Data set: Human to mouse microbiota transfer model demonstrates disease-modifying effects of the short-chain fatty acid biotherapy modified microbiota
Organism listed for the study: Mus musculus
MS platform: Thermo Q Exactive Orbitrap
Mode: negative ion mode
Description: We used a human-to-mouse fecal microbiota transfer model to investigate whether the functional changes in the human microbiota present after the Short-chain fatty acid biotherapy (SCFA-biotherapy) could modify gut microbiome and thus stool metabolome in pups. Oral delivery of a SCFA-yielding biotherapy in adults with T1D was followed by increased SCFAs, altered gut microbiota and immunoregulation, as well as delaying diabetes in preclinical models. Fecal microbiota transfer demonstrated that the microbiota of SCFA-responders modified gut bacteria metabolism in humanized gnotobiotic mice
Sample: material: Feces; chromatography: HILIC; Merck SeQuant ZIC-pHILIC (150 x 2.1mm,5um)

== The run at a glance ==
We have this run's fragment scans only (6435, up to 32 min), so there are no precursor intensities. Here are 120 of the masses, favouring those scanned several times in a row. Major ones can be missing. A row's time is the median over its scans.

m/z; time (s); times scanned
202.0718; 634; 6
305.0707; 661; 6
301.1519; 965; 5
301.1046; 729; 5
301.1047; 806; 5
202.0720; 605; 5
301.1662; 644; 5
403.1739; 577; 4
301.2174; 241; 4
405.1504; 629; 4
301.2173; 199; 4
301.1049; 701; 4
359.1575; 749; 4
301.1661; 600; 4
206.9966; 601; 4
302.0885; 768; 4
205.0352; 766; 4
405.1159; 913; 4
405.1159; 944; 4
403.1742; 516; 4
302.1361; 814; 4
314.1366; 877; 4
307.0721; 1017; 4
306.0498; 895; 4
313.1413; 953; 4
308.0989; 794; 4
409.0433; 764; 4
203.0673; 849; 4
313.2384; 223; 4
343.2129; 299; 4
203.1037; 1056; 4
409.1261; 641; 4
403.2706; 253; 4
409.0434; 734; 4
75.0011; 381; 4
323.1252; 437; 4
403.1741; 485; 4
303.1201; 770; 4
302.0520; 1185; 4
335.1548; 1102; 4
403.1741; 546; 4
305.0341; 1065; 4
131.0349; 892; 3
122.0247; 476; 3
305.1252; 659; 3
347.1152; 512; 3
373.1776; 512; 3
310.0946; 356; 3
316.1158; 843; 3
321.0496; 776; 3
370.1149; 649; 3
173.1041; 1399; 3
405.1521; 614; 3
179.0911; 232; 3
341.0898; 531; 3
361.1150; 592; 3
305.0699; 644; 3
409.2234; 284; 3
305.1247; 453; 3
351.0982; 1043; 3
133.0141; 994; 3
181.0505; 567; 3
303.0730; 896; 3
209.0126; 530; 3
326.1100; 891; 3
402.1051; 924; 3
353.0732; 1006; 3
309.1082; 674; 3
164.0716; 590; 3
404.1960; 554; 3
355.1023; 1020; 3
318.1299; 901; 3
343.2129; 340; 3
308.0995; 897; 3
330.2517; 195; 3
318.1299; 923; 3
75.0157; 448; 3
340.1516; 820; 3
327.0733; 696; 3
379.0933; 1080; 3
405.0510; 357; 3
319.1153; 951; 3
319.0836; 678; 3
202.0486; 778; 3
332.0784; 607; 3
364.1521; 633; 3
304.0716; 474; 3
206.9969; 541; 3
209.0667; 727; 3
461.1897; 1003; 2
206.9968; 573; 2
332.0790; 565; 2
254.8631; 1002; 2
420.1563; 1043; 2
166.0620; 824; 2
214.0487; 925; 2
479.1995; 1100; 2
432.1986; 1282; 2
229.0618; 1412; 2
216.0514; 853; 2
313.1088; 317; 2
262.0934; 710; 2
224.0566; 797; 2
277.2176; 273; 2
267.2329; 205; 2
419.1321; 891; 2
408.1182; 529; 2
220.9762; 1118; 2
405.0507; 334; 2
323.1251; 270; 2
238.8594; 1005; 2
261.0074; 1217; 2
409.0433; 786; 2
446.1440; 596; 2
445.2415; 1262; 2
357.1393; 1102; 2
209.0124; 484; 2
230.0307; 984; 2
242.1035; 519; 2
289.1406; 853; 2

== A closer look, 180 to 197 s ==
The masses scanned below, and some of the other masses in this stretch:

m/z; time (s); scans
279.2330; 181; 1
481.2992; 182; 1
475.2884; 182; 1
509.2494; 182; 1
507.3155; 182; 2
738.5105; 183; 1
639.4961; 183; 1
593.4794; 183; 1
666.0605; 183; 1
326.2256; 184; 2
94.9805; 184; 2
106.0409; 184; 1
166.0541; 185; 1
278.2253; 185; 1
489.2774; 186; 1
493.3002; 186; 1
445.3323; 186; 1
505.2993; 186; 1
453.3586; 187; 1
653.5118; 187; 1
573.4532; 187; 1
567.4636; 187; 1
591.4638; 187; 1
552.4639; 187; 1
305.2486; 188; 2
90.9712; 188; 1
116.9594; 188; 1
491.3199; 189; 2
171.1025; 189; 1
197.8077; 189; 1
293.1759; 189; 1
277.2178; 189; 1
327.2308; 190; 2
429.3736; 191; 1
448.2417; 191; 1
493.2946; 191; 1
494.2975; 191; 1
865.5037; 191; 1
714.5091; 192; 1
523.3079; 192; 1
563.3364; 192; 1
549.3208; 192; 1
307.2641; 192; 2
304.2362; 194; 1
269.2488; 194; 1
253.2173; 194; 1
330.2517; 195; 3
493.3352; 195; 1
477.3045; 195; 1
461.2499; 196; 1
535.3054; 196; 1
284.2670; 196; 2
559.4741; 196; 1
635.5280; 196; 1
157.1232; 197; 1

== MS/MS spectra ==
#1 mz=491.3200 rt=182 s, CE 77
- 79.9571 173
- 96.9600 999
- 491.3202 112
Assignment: Tentatively CCC(C=CC(C)C1CCC2C3CC=C4CC(OS(=O)(=O)O)CCC4(C)C3CCC12C)C(C)C (C29H48O4S, [M-H]-).
Peak formulas, by exact mass:
491.3202 precursor
96.9600 HO4S-
Possible structures for C29H48O4S [M-H]- (probability):
CCC(C=CC(C)C1CCC2C3CC=C4CC(OS(=O)(=O)O)CCC4(C)C3CCC12C)C(C)C: 51%
CC(C)C(CCC(C)C1CCC2C3CC=C4C5CC5(C)CCC4(C)C3CCC12C)OS(=O)(=O)O: 5%
something else: 44%

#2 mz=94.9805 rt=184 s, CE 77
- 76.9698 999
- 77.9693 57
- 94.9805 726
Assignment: Reads as inorganic or metal-containing ion. This scan alone may not settle the call.

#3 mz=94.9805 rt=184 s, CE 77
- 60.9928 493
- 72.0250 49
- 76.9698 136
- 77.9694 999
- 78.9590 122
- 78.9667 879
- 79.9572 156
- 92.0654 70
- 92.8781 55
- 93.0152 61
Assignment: Reads as inorganic or metal-containing ion.

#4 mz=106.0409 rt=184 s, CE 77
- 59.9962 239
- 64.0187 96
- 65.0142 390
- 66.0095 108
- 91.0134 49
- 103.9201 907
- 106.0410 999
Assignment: Ion C5H4N3-, likely [M-H]- of C5H5N3; structure open.

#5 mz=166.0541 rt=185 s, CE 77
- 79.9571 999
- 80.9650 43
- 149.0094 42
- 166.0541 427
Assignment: Ion C5H12NO3S-; neutral C5H13NO3S, RDBE 0; structure open.
Peak formulas, by exact mass:
166.0541 precursor
80.9650 HO3S-

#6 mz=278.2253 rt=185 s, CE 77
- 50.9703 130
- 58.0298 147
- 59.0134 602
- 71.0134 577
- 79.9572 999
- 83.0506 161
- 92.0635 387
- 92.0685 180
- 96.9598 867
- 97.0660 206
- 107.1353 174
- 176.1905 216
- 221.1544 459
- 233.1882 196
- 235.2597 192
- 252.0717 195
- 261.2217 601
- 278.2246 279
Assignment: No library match. Formula: undetermined. Fragments with one fitting formula: 97.0660 C6H9O-, 83.0506 C5H7O-, 71.0134 C3H3O2-, 59.0134 C2H3O2-, 58.0298 C2H4NO-.

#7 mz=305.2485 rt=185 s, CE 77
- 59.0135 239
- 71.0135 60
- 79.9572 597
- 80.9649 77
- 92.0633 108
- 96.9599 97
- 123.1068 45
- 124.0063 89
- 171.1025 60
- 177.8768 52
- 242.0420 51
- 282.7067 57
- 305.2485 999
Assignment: Ion formula C20H33O2-; adduct and structure open.

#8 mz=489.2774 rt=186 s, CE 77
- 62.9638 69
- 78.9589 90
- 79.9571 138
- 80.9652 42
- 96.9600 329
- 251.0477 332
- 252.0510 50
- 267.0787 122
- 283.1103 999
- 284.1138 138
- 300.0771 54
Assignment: Ion C28H42O5P-, likely [M-H]- of C28H43O5P; structure open.
Peak formulas, by exact mass:
283.1103 C14H20O4P-
267.0787 C13H16O4P-
251.0477 C12H12O4P-
78.9589 O3P-
Possible structures for C28H43O5P [M-H]- (probability):
CC(C)(C)c1ccc(OP(=O)(O)Oc2ccc(C(C)(C)C)c(O)c2C(C)(C)C)c(C(C)(C)C)c1 (in silico): 6%
CC(C)(C)c1ccc(OP(=O)(O)Oc2ccc(C(C)(C)CO)cc2C(C)(C)C)c(C(C)(C)C)c1 (in silico): 4%
CC(C)(C)c1ccc(OP(=O)(O)Oc2cc(O)c(C(C)(C)C)cc2C(C)(C)C)c(C(C)(C)C)c1 (in silico): 3%
something else: 87%

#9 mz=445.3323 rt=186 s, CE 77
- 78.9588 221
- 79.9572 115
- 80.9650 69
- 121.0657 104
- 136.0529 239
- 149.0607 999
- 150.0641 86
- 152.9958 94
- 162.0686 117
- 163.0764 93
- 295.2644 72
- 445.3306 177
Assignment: Ion C28H45O4-, likely [M-H]- of C28H46O4; structure open.
Peak formulas, by exact mass:
445.3306 precursor
295.2644 C19H35O2-
163.0764 C10H11O2-
162.0686 C10H10O2-•
149.0607 C9H9O2-
136.0529 C8H8O2-•
121.0657 C8H9O-

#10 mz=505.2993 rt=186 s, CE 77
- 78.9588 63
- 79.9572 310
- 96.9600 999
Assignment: Best ion formula, uncertain: C29H45O5S-.
Peak formulas, by exact mass:
96.9600 HO4S-

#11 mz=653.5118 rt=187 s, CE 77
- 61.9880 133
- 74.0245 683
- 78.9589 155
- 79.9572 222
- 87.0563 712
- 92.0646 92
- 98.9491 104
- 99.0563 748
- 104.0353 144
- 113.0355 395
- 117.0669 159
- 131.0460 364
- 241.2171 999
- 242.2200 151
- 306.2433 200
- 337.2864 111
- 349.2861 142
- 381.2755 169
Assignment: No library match. Ranked ion formulas (unconfirmed): C37H69N2O7- 0.35. Fragments with one fitting formula: 117.0669 C4H9N2O2-, 113.0355 C4H5N2O2-, 104.0353 C3H6NO3-, 99.0563 C4H7N2O-, 87.0563 C3H7N2O-, 74.0245 C2H4NO2-. Possible markers: 74.0245 (glycinate).

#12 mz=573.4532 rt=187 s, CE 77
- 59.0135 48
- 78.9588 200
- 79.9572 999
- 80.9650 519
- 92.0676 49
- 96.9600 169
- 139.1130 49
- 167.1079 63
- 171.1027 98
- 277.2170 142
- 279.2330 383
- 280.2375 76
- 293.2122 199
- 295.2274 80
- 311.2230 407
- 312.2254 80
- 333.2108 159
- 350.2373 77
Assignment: Best ion formula, uncertain: C36H61O5-. This spectrum alone may not be enough to confirm it. Much of the strong signal is not assigned to this ion.

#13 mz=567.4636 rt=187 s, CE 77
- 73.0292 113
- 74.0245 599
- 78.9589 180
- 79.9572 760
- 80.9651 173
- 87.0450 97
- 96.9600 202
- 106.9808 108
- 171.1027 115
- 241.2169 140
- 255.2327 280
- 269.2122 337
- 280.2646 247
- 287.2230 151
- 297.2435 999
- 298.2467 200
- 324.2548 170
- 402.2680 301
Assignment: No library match. Formula: undetermined. Fragments with one fitting formula: 171.1027 C9H15O3-, 87.0450 C4H7O2-, 74.0245 C2H4NO2-, 73.0292 C3H5O2-. Possible markers: 74.0245 (glycinate).

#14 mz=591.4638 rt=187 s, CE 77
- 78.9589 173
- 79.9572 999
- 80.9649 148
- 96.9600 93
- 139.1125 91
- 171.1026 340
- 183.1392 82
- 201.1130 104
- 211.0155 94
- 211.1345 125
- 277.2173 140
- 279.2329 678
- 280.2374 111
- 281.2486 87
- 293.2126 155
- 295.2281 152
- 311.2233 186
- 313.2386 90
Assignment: Best ion formula, uncertain: C36H63O6-. This spectrum alone may not be enough to confirm it.
Peak formulas, by exact mass:
313.2386 C18H33O4-
311.2233 C18H31O4-
295.2281 C18H31O3-
293.2126 C18H29O3-
281.2486 C18H33O2-
279.2329 C18H31O2-
277.2173 C18H29O2-
211.1345 C12H19O3-
201.1130 C10H17O4-
183.1392 C11H19O2-
171.1026 C9H15O3-
139.1125 C9H15O-

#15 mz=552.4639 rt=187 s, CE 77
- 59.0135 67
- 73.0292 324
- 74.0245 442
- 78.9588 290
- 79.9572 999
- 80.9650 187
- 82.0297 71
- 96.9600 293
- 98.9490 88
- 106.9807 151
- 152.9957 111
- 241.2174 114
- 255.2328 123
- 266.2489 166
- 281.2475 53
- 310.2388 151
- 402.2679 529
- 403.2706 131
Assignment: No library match. Formula: undetermined. Fragments with one fitting formula: 82.0297 C4H4NO-, 74.0245 C2H4NO2-, 73.0292 C3H5O2-, 59.0135 C2H3O2-. Possible markers: 74.0245 (glycinate). The spectrum may be mixed.

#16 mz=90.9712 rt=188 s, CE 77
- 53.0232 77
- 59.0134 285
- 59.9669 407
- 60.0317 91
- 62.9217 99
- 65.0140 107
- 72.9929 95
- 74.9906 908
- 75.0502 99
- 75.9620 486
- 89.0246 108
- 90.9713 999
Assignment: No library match. Formula: undetermined.

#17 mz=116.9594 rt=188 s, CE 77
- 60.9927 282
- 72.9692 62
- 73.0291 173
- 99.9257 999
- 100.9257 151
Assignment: Reads as inorganic or metal-containing ion. The spectrum may be mixed.

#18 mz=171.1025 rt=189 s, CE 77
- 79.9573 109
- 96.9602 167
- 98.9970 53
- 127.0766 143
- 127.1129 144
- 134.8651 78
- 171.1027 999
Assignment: Ion formula C9H15O3-; adduct and structure open.

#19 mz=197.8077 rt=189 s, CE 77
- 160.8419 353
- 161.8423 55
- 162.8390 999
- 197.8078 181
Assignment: Reads as inorganic or metal-containing ion.

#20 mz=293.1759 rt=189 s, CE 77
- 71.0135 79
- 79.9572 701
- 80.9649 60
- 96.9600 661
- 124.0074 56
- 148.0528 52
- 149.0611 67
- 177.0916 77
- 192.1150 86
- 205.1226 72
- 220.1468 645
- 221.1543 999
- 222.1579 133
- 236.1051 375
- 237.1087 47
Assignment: Best ion formula, uncertain: C17H25O4-. This spectrum alone may not be enough to confirm it.
Peak formulas, by exact mass:
236.1051 C13H16O4-•
221.1543 C14H21O2-
220.1468 C14H20O2-•
205.1226 C13H17O2-
177.0916 C11H13O2-
149.0611 C9H9O2-
71.0135 C3H3O2-
Possible structures for C17H26O4 [M-H]- (probability):
CC(C)(C)C1=CC(O)(CCC(=O)O)C=C(C(C)(C)C)C1=O: 17%
(3,5-ditert-butyl-4-hydroxyphenyl) 3-hydroxypropanoate, CC(C)(C)c1cc(OC(=O)CCO)cc(C(C)(C)C)c1O: 3%
something else: 80%

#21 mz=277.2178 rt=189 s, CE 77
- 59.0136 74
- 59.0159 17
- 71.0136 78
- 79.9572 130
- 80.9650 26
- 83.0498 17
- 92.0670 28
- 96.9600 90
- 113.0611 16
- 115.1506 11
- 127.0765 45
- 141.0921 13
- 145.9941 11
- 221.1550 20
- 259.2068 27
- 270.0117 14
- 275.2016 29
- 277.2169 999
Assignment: Ion C18H29O2-, likely [M-H]- of C18H30O2; structure open.

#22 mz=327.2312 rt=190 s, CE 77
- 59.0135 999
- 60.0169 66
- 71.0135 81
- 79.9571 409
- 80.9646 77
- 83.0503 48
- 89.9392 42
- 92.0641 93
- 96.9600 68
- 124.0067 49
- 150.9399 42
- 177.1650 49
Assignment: Likely the lipid FA 20:3 (C20H34O2, [M+Na-2H]-). This ion alone may not settle the call.
Peak formulas, by exact mass:
177.1650 C13H21-
83.0503 C5H7O-
71.0135 C3H3O2-
59.0135 C2H3O2-

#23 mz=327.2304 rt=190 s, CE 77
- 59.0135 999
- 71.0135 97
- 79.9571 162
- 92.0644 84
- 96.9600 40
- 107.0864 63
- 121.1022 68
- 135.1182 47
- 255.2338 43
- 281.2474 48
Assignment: Likely the lipid FA 20:3 (C20H34O2, [M+Na-2H]-). This ion alone may not settle the call.
Peak formulas, by exact mass:
135.1182 C10H15-
121.1022 C9H13-
107.0864 C8H11-
71.0135 C3H3O2-
59.0135 C2H3O2-

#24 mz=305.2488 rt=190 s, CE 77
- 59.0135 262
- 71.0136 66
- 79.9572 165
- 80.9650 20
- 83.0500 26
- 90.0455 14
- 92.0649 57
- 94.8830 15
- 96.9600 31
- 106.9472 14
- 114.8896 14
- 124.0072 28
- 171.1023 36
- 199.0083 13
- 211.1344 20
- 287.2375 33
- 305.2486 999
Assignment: Ion C20H33O2-, likely [M-H]- of C20H34O2; structure open.
Peak formulas, by exact mass:
305.2486 precursor
287.2375 C20H31O-
83.0500 C5H7O-
71.0136 C3H3O2-
59.0135 C2H3O2-

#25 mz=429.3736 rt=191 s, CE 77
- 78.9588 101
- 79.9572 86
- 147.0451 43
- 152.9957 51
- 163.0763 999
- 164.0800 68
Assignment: [M-H]- of C29H50O2: alpha-Tocopherol, Cc1c(C)c2c(c(C)c1O)CCC(C)(CCCC(C)CCCC(C)CCCC(C)C)O2, or an isomer much like it.
Peak formulas, by exact mass:
163.0763 C10H11O2-
147.0451 C9H7O2-
Possible structures for C29H50O2 [M-H]- (probability):
alpha-Tocopherol, Cc1c(C)c2c(c(C)c1O)CCC(C)(CCCC(C)CCCC(C)CCCC(C)C)O2: 43%
CCCCCCC(C)CCCC(C)CCCC1(C)CCc2c(C)c(O)c(C)c(C)c2O1: 15%
CCC(CCCC(C)CCCC(C)C)CCC1(C)CCc2c(C)c(O)c(C)c(C)c2O1: 8%
Cc1c(C)c2c(c(C)c1O)CCC(C)(CCCC(C)CC(C)CCCCCC(C)C)O2: 4%
CCc1c(O)cc(C)c2c1CCC(C)(CCCC(C)CCCC(C)CCCC(C)C)O2: 4%
something else: 26%

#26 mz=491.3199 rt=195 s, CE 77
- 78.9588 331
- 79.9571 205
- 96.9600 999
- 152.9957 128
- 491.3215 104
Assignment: Likely CCC(C=CC(C)C1CCC2C3CC=C4CC(OS(=O)(=O)O)CCC4(C)C3CCC12C)C(C)C or a close isomer (C29H48O4S, [M-H]-).
Peak formulas, by exact mass:
491.3215 precursor
96.9600 HO4S-
Possible structures for C29H48O4S [M-H]- (probability):
CCC(C=CC(C)C1CCC2C3CC=C4CC(OS(=O)(=O)O)CCC4(C)C3CCC12C)C(C)C: 21%
Hymenosulfate, CC(=CC(C)C1CCC2C3CC=C4CC(OS(=O)(=O)O)CCC4(C)C3CCC12C)C(C)C(C)C: 4%
something else: 75%

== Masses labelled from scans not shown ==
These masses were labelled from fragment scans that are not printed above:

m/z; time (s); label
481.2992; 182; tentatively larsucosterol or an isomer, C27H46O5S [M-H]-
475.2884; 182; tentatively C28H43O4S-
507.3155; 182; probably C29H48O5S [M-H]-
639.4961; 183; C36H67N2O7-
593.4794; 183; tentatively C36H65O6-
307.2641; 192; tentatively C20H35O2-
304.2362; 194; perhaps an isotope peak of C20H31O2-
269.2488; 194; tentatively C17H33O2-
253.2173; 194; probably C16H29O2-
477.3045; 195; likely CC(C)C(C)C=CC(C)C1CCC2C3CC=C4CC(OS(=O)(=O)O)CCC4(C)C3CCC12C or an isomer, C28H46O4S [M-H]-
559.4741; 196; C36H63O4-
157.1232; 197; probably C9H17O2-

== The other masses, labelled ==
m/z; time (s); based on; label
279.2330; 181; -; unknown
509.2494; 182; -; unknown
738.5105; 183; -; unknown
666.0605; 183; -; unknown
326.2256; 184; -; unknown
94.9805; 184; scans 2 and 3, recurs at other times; probably an inorganic or metal-containing ion (perhaps background, or a peak's tail)
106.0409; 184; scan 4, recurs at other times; probably C5H5N3 [M-H]- (perhaps background, or a peak's tail)
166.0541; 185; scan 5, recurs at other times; C5H12NO3S- (perhaps background, or a peak's tail)
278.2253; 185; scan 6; unknown
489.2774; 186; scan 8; probably C28H43O5P [M-H]-
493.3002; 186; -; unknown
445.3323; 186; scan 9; probably C28H46O4 [M-H]-
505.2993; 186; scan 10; tentatively C29H45O5S-
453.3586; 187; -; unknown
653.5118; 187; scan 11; unknown
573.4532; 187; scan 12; tentatively C36H61O5- (the spectrum may be mixed)
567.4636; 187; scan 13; unknown
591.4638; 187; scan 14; tentatively C36H63O6-
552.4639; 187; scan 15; unknown
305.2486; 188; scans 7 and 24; probably C20H34O2 [M-H]-
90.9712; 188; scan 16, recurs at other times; unknown (perhaps background, or a peak's tail)
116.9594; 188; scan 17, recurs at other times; probably an inorganic or metal-containing ion (perhaps background, or a peak's tail)
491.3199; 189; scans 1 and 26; likely CCC(C=CC(C)C1CCC2C3CC=C4CC(OS(=O)(=O)O)CCC4(C)C3CCC12C)C(C)C or an isomer, C29H48O4S [M-H]-
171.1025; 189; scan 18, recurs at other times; probably C9H15O3- (perhaps background, or a peak's tail)
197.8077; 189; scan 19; probably an inorganic or metal-containing ion
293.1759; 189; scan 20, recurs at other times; tentatively C17H25O4- (perhaps background, or a peak's tail)
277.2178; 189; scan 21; probably C18H30O2 [M-H]-
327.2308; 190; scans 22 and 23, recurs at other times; likely FA 20:3, C20H34O2 [M+Na-2H]- (perhaps background, or a peak's tail)
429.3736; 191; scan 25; alpha-Tocopherol or an isomer, C29H50O2 [M-H]-
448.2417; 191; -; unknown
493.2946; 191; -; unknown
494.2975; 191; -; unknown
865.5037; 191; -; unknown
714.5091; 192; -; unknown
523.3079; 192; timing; probably [M+HCOO]- of the molecule that gives 477.3045 (C28H46O4S)
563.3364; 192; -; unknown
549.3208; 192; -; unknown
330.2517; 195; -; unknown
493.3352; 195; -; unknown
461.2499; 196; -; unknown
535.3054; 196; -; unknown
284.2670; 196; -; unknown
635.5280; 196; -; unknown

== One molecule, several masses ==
- At 195 s, 2 masses probably come from one molecule, likely CC(C)C(C)C=CC(C)C1CCC2C3CC=C4CC(OS(=O)(=O)O)CCC4(C)C3CCC12C or an isomer (C28H46O4S): 477.3045 [M-H]- and 523.3079 [M+HCOO]-.